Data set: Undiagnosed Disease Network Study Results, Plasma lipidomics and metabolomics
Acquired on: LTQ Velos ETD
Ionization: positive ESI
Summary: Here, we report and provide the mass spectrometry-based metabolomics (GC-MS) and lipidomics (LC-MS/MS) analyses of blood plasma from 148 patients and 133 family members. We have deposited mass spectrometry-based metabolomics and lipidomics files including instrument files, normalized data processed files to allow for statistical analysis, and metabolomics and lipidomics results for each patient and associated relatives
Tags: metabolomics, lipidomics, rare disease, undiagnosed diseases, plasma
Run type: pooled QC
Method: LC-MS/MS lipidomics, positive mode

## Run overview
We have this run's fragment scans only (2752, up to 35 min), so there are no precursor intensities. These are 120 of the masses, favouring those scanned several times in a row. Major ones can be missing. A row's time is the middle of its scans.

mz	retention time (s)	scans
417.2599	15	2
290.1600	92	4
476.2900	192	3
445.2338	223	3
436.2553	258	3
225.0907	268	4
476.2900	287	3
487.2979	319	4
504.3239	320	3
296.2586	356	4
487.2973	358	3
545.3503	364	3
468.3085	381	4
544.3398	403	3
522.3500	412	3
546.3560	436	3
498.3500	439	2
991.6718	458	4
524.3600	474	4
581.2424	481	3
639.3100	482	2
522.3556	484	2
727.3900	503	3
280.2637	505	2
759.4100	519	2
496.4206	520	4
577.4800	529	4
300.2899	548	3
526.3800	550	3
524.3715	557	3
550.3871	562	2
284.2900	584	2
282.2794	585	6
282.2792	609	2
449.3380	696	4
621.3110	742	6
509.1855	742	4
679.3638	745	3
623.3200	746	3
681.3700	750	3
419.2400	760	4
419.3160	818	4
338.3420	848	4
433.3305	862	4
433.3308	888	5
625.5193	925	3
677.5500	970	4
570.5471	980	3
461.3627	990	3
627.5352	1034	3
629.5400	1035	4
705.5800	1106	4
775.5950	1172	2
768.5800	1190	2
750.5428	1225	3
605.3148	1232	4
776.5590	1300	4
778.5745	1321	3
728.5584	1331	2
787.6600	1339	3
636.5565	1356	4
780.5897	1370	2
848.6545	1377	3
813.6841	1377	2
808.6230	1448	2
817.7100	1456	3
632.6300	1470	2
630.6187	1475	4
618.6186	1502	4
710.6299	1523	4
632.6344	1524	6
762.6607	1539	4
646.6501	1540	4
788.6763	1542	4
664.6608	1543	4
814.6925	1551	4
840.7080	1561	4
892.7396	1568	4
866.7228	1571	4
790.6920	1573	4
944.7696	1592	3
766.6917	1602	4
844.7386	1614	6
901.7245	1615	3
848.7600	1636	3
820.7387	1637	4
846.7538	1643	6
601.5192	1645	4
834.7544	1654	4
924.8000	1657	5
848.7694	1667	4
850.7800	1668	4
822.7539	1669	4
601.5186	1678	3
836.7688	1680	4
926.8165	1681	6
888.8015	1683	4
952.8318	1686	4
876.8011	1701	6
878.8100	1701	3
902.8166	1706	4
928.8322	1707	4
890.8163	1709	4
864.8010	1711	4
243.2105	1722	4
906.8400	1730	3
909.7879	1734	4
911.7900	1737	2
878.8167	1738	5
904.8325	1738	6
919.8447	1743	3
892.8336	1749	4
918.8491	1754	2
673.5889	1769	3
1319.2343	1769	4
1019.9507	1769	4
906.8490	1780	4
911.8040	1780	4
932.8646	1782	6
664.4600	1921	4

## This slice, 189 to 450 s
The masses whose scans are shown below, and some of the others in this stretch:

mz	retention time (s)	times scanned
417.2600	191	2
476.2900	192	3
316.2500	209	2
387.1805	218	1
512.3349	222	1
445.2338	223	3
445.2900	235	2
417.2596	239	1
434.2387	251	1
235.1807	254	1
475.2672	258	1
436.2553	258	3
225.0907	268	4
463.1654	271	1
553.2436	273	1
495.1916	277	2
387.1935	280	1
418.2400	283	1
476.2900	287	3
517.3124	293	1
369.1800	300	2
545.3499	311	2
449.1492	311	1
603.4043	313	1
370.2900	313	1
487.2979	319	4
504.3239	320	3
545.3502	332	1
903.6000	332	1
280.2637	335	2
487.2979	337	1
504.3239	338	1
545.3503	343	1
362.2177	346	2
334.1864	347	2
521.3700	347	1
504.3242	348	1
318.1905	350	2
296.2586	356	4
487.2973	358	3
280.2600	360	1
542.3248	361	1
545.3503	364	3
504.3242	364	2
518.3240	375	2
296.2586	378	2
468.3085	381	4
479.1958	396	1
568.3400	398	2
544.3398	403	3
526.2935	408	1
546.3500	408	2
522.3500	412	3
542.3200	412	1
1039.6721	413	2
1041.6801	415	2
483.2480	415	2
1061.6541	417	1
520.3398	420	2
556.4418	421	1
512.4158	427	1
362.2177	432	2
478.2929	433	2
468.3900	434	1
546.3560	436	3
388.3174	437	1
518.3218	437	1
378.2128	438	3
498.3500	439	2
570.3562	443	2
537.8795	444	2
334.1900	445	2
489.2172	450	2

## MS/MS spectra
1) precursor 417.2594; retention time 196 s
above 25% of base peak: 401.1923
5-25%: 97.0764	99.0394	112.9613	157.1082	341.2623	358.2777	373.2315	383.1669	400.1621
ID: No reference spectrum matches. No formula scored well. Fragments with one fitting formula: 157.1082 C6H13N4O+, 97.0764 C5H9N2+.

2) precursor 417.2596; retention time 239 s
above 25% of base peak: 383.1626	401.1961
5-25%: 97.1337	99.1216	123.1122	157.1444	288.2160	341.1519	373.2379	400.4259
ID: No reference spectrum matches. No formula scored well. Fragments with one fitting formula: 157.1444 C7H17N4+.

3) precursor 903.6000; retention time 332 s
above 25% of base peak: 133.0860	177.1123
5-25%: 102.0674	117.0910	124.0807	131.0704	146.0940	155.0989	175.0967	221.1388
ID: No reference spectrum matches. No formula scored well. Fragments with one fitting formula: 133.0860 C6H13O3+, 131.0704 C6H11O3+, 117.0910 C6H13O2+. Commonly read as 133.0860 (polyethylene glycol unit), though other structures fit.

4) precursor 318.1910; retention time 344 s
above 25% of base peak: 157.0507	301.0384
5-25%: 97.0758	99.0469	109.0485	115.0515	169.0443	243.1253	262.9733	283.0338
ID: The ion is C15H28NO6+. A better scan would help confirm this.

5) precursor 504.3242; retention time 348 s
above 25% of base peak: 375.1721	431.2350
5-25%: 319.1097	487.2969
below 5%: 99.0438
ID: Tentative composition C29H47NO4P+.
Candidates for C29H43O4P [M+NH4]+, with the chance of each: 0.47 CC(C)(C)c1cc2c(c(C(C)(C)C)c1)OP(=O)(O)Oc1c(cc(C(C)(C)C)cc1C(C)(C)C)C2; 0.53 none of these
Peak formulas, by exact mass: 319.1097 C17H20O4P+; 375.1721 C21H28O4P+; 431.2350 C25H36O4P+ loss of C4H11N; 487.2969 C29H44O4P+ loss of NH3

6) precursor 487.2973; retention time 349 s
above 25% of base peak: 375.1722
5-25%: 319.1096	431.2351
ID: [M+H]+ of C29H43O4P; best candidate, uncertain: CC(C)(C)c1cc2c(c(C(C)(C)C)c1)OP(=O)(O)Oc1c(cc(C(C)(C)C)cc1C(C)(C)C)C2.
Candidates for C29H43O4P [M+H]+, with the chance of each: 0.54 CC(C)(C)c1cc2c(c(C(C)(C)C)c1)OP(=O)(O)Oc1c(cc(C(C)(C)C)cc1C(C)(C)C)C2; 0.04 CC(C)(C)c1ccc2c(C(C)(C)C)c1Cc1c(C(C)(C)C)ccc(c1C(C)(C)C)OP(=O)(O)O2; 0.04 COP1(=O)Oc2c(cc(C(C)(C)C)cc2C(C)(C)C)-c2cc(C(C)(C)C)cc(C(C)(C)C)c2O1; 0.04 CC(C)(C)c1cc2c(c(C(C)(C)C)c1)Cc1c(cc(C(C)(C)C)cc1C(C)(C)C)OP(=O)(O)O2; 0.34 none of these
Peak formulas, by exact mass: 319.1096 C17H20O4P+; 375.1722 C21H28O4P+; 431.2351 C25H36O4P+ loss of C4H8

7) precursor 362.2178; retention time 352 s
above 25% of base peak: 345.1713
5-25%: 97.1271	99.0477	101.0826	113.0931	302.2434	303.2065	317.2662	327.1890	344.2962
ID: Tentative composition C17H32NO7+. A better scan would help confirm this. Some main peaks are unassigned, so the spectrum may be mixed.

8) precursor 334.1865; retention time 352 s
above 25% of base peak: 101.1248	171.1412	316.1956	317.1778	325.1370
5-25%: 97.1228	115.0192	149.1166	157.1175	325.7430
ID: Tentative composition C15H28NO7+. A better scan would help confirm this. Some main peaks are unassigned, so the spectrum may be mixed.

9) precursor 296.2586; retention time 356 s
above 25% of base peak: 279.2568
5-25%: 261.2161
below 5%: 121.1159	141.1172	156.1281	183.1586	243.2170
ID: Tentatively the lipid FA 18:2;O amide (C18H33NO2, [M+H]+). A better scan would help confirm this.

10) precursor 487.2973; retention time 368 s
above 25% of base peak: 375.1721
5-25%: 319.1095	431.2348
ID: [M+H]+ of C29H43O4P; best candidate, uncertain: CC(C)(C)c1cc2c(c(C(C)(C)C)c1)OP(=O)(O)Oc1c(cc(C(C)(C)C)cc1C(C)(C)C)C2.
Candidates for C29H43O4P [M+H]+, with the chance of each: 0.54 CC(C)(C)c1cc2c(c(C(C)(C)C)c1)OP(=O)(O)Oc1c(cc(C(C)(C)C)cc1C(C)(C)C)C2; 0.04 CC(C)(C)c1ccc2c(C(C)(C)C)c1Cc1c(C(C)(C)C)ccc(c1C(C)(C)C)OP(=O)(O)O2; 0.04 COP1(=O)Oc2c(cc(C(C)(C)C)cc2C(C)(C)C)-c2cc(C(C)(C)C)cc(C(C)(C)C)c2O1; 0.04 CC(C)(C)c1cc2c(c(C(C)(C)C)c1)Cc1c(cc(C(C)(C)C)cc1C(C)(C)C)OP(=O)(O)O2; 0.34 none of these
Peak formulas, by exact mass: 319.1095 C17H20O4P+; 375.1721 C21H28O4P+; 431.2348 C25H36O4P+ loss of C4H8

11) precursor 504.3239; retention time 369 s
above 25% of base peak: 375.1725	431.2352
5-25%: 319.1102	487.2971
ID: Tentative composition C29H47NO4P+.
Candidates for C29H43O4P [M+NH4]+, with the chance of each: 0.47 CC(C)(C)c1cc2c(c(C(C)(C)C)c1)OP(=O)(O)Oc1c(cc(C(C)(C)C)cc1C(C)(C)C)C2; 0.53 none of these
Peak formulas, by exact mass: 319.1102 C17H20O4P+; 375.1725 C21H28O4P+; 431.2352 C25H36O4P+ loss of C4H11N; 487.2971 C29H44O4P+ loss of NH3

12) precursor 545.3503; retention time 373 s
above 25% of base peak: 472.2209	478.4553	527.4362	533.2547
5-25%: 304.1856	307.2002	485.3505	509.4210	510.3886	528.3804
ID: Tentative composition C31H50N2O4P+. Another ion of the same compound would help confirm this. Some main peaks are unassigned, so the spectrum may be mixed.

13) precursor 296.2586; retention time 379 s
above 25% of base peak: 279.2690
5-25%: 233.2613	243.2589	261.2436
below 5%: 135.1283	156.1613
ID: Tentative composition C18H34NO2+. Some main peaks are unassigned, so the spectrum may be mixed.

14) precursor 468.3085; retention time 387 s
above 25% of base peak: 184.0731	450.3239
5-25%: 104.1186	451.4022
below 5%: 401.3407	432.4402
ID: Tentative composition C22H47NO7P+. Some main peaks are unassigned, so the spectrum may be mixed.

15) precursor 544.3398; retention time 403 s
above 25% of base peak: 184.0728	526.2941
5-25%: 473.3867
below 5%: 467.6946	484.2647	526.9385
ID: The ion is C28H51NO7P+. A better scan would help confirm this. Some main peaks are unassigned, so the spectrum may be mixed.

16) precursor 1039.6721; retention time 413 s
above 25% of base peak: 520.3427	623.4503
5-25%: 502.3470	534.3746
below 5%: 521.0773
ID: Tentative composition C52H101N2O14P2+. A better scan would help confirm this. Some main peaks are unassigned, so the spectrum may be mixed.

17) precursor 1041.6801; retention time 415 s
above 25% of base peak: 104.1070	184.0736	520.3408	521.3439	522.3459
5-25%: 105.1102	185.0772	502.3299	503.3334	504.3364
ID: Tentative composition C52H101N2O14P2+. The selected precursor is its M+2 isotope peak.

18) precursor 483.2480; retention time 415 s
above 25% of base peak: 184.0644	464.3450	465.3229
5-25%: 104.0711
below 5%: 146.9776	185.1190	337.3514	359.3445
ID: Tentative composition C23H41NaO7P+. Another ion of the same compound would help confirm this.

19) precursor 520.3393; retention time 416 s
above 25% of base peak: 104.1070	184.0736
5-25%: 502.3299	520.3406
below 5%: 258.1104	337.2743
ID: Fragments are those of a lysophosphatidylcholine. Mass fits LPC 18:2, C26H50NO7P, as [M+H]+.
Peak formulas, by exact mass: 104.1070 C5H14NO+; 184.0736 C5H15NO4P+; 502.3299 C26H49NO6P+ loss of H2O; 520.3406 precursor

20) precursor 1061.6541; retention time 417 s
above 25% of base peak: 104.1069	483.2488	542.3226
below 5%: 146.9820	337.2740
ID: Appears at about the same time as scan 19, and the two masses fit one molecule, C26H50NO7P, as [M+H]+ there and [2M+Na]+ here. So this ion is probably C52H100N2NaO14P2+.
Peak formulas, by exact mass: 104.1069 C5H14NO+; 146.9820 C2H5NaO4P+

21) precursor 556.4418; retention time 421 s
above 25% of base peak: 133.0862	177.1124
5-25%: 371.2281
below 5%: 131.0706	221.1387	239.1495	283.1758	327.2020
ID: Tentatively Octaethylene glycol monododecyl ether, CCCCCCCCCCCCOCCOCCOCCOCCOCCOCCOCCOCCO or a related isomer (C28H58O9, [M+NH4]+).
Peak formulas, by exact mass: 133.0862 C6H13O3+; 177.1124 C8H17O4+; 327.2020 C14H31O8+; 371.2281 C16H35O9+

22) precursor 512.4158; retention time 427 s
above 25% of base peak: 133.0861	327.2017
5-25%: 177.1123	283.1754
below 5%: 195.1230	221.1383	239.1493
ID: Ion C26H58NO8+, likely [M+NH4]+ of C26H54O8; structure open. Class: Organooxygen compounds.
Candidates for C26H54O8 [M+NH4]+, with the chance of each: 0.38 Dodecylheptaglycol, CCCCCCCCCCCCOCCOCCOCCOCCOCCOCCOCCO; 0.04 CCCCCCCCCCC(C)OCCOCCOCCOCCOCCOCCOCCO (in silico); 0.04 CCCCCCCC(CCCC)OCCOCCOCCOCCOCCOCCOCCO; 0.54 none of these
Peak formulas, by exact mass: 133.0861 C6H13O3+; 177.1123 C8H17O4+; 239.1493 C10H23O6+; 283.1754 C12H27O7+; 327.2017 C14H31O8+

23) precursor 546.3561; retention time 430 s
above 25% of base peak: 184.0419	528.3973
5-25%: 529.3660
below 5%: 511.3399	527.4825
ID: Tentative composition C28H53NO7P+. A better scan would help confirm this.

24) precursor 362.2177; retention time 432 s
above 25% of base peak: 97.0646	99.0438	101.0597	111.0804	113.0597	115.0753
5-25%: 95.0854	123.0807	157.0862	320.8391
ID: Ion C17H32NO7+, likely [M+NH4]+ of C17H28O7; structure open.
Peak formulas, by exact mass: 95.0854 C7H11+; 97.0646 C6H9O+; 99.0438 C5H7O2+; 101.0597 C5H9O2+; 111.0804 C7H11O+; 113.0597 C6H9O2+; 115.0753 C6H11O2+; 123.0807 C8H11O+; 157.0862 C8H13O3+

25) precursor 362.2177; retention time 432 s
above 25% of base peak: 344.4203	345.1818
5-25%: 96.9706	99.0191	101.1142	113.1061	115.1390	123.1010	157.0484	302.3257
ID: The ion is C17H32NO7+. A better scan would help confirm this.

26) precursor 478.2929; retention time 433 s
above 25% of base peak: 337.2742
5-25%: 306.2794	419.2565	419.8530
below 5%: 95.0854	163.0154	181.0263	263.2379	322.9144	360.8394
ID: Level 3: LPE 18:2 | C23H44NO7P | [M+H]+.
Peak formulas, by exact mass: 306.2794 C20H36NO+; 337.2742 C21H37O3+; 419.2565 C21H40O6P+ loss of C2H5NO

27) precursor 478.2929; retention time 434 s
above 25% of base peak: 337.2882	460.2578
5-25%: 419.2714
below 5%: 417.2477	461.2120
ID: The ion is C23H45NO7P+. A better scan would help confirm this.
Peak formulas, by exact mass: 337.2882 C18H42O3P+; 460.2578 C23H41O7P+•

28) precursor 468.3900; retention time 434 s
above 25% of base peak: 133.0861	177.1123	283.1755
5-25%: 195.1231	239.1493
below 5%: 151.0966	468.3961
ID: Ion C24H54NO7+, likely [M+NH4]+ of C24H50O7; structure open.
Peak formulas, by exact mass: 195.1231 C8H19O5+; 239.1493 C10H23O6+; 283.1755 C12H27O7+

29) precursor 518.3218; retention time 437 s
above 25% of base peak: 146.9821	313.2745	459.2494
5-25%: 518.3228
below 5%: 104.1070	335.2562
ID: Tentatively the lipid LPC 16:0 (C24H50NO7P, [M+Na]+).
Peak formulas, by exact mass: 146.9821 C2H5NaO4P+; 313.2745 C19H37O3+; 459.2494 C21H41NaO7P+ loss of C3H9N; 518.3228 precursor

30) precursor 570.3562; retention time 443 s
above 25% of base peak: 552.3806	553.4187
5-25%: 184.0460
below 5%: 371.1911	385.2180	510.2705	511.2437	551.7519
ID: The ion is C30H53NO7P+. A better scan would help confirm this. Some main peaks are unassigned, so the spectrum may be mixed.

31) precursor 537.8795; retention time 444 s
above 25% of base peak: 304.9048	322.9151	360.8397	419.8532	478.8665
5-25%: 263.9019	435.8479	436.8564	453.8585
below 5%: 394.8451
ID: Likely inorganic or metal-containing ion.

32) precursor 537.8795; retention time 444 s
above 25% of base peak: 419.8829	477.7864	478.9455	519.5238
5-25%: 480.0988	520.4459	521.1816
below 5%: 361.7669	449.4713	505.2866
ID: Likely inorganic or metal-containing ion. A better scan would help confirm this.

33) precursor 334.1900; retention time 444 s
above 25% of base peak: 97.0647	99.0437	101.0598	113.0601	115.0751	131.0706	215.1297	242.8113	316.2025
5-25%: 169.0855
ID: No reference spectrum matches. No formula scored well. Fragments with one fitting formula: 131.0706 C6H11O3+, 115.0751 C6H11O2+, 113.0601 C6H9O2+, 101.0598 C5H9O2+, 97.0647 C6H9O+.

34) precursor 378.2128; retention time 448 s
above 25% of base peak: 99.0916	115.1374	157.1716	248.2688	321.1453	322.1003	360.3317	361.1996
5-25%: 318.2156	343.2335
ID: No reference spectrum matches. No formula scored well. Fragments with one fitting formula: 99.0916 C5H11N2+.

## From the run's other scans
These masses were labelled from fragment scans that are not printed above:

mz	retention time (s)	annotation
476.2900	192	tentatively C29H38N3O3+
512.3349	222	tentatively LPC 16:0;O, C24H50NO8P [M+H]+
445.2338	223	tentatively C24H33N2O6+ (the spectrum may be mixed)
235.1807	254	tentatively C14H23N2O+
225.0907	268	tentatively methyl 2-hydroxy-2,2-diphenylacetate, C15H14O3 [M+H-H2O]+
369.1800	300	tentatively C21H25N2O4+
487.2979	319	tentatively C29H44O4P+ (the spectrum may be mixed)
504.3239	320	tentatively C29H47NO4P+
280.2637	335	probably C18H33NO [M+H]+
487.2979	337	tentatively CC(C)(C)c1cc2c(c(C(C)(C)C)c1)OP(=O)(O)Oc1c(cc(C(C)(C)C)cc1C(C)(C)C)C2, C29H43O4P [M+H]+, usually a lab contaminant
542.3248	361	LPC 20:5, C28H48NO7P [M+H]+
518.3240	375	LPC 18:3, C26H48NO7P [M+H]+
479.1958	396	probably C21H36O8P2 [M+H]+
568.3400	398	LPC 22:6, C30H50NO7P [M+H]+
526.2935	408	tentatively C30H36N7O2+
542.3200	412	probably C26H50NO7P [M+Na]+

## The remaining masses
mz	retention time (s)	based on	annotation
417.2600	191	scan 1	unknown
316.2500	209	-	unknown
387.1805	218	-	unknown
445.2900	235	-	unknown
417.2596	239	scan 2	unknown
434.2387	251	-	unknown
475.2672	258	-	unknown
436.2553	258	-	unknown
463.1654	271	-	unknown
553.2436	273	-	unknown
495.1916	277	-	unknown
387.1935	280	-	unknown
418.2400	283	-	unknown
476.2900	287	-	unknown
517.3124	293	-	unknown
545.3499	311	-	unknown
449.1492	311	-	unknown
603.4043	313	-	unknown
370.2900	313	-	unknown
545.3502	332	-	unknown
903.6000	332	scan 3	unknown
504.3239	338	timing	probably [M+NH4]+ of the molecule that gives 487.2979 (C29H43O4P), usually a lab contaminant
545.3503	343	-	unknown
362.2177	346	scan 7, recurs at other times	tentatively C17H32NO7+ (the spectrum may be mixed) (perhaps background, or a peak's tail)
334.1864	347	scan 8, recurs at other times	tentatively C15H28NO7+ (the spectrum may be mixed) (perhaps background, or a peak's tail)
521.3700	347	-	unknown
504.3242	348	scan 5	tentatively C29H47NO4P+
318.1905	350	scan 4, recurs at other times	probably C15H28NO6+ (perhaps background, or a peak's tail)
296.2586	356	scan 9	tentatively FA 18:2;O amide, C18H33NO2 [M+H]+
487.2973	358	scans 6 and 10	tentatively CC(C)(C)c1cc2c(c(C(C)(C)C)c1)OP(=O)(O)Oc1c(cc(C(C)(C)C)cc1C(C)(C)C)C2, C29H43O4P [M+H]+, usually a lab contaminant
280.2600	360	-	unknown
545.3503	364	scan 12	tentatively C31H50N2O4P+ (the spectrum may be mixed)
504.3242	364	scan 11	tentatively C29H47NO4P+
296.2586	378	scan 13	tentatively C18H34NO2+ (the spectrum may be mixed)
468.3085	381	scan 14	tentatively C22H47NO7P+ (the spectrum may be mixed)
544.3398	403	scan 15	probably C28H51NO7P+ (the spectrum may be mixed)
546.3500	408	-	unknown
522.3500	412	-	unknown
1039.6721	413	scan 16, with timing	probably [2M+H]+ of the molecule that gives 542.3200 (C26H50NO7P)
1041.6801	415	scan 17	perhaps an isotope peak of C52H101N2O14P2+
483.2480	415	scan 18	tentatively C23H41NaO7P+
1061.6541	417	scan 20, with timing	probably [2M+Na]+ of the molecule that gives 520.3398 (LPC 18:2)
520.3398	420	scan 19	LPC 18:2, C26H50NO7P [M+H]+
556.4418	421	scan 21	tentatively Octaethylene glycol monododecyl ether or an isomer, C28H58O9 [M+NH4]+, usually a lab contaminant
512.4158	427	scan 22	probably C26H54O8 [M+NH4]+
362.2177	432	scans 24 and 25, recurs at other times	probably C17H28O7 [M+NH4]+ (perhaps background, or a peak's tail)
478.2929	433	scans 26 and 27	LPE 18:2, C23H44NO7P [M+H]+
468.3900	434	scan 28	probably C24H50O7 [M+NH4]+
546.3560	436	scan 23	tentatively C28H53NO7P+
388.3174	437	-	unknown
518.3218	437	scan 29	tentatively LPC 16:0, C24H50NO7P [M+Na]+
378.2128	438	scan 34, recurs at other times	unknown (perhaps background, or a peak's tail)
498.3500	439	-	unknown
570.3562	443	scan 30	probably C30H53NO7P+ (the spectrum may be mixed)
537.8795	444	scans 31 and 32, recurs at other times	probably an inorganic or metal-containing ion (perhaps background, or a peak's tail)
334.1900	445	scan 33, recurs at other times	unknown (perhaps background, or a peak's tail)
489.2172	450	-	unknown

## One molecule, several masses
- At 337 s, 2 masses probably come from one molecule, tentatively CC(C)(C)c1cc2c(c(C(C)(C)C)c1)OP(=O)(O)Oc1c(cc(C(C)(C)C)cc1C(C)(C)C)C2 (C29H43O4P), usually a lab contaminant: 487.2979 [M+H]+ and 504.3239 [M+NH4]+.
- At 412 s, 2 masses probably come from one molecule, C26H50NO7P: 542.3200 [M+Na]+ and 1039.6721 [2M+H]+.
- At 420 s, 2 masses probably come from one molecule, LPC 18:2 (C26H50NO7P): 520.3398 [M+H]+ and 1061.6541 [2M+Na]+.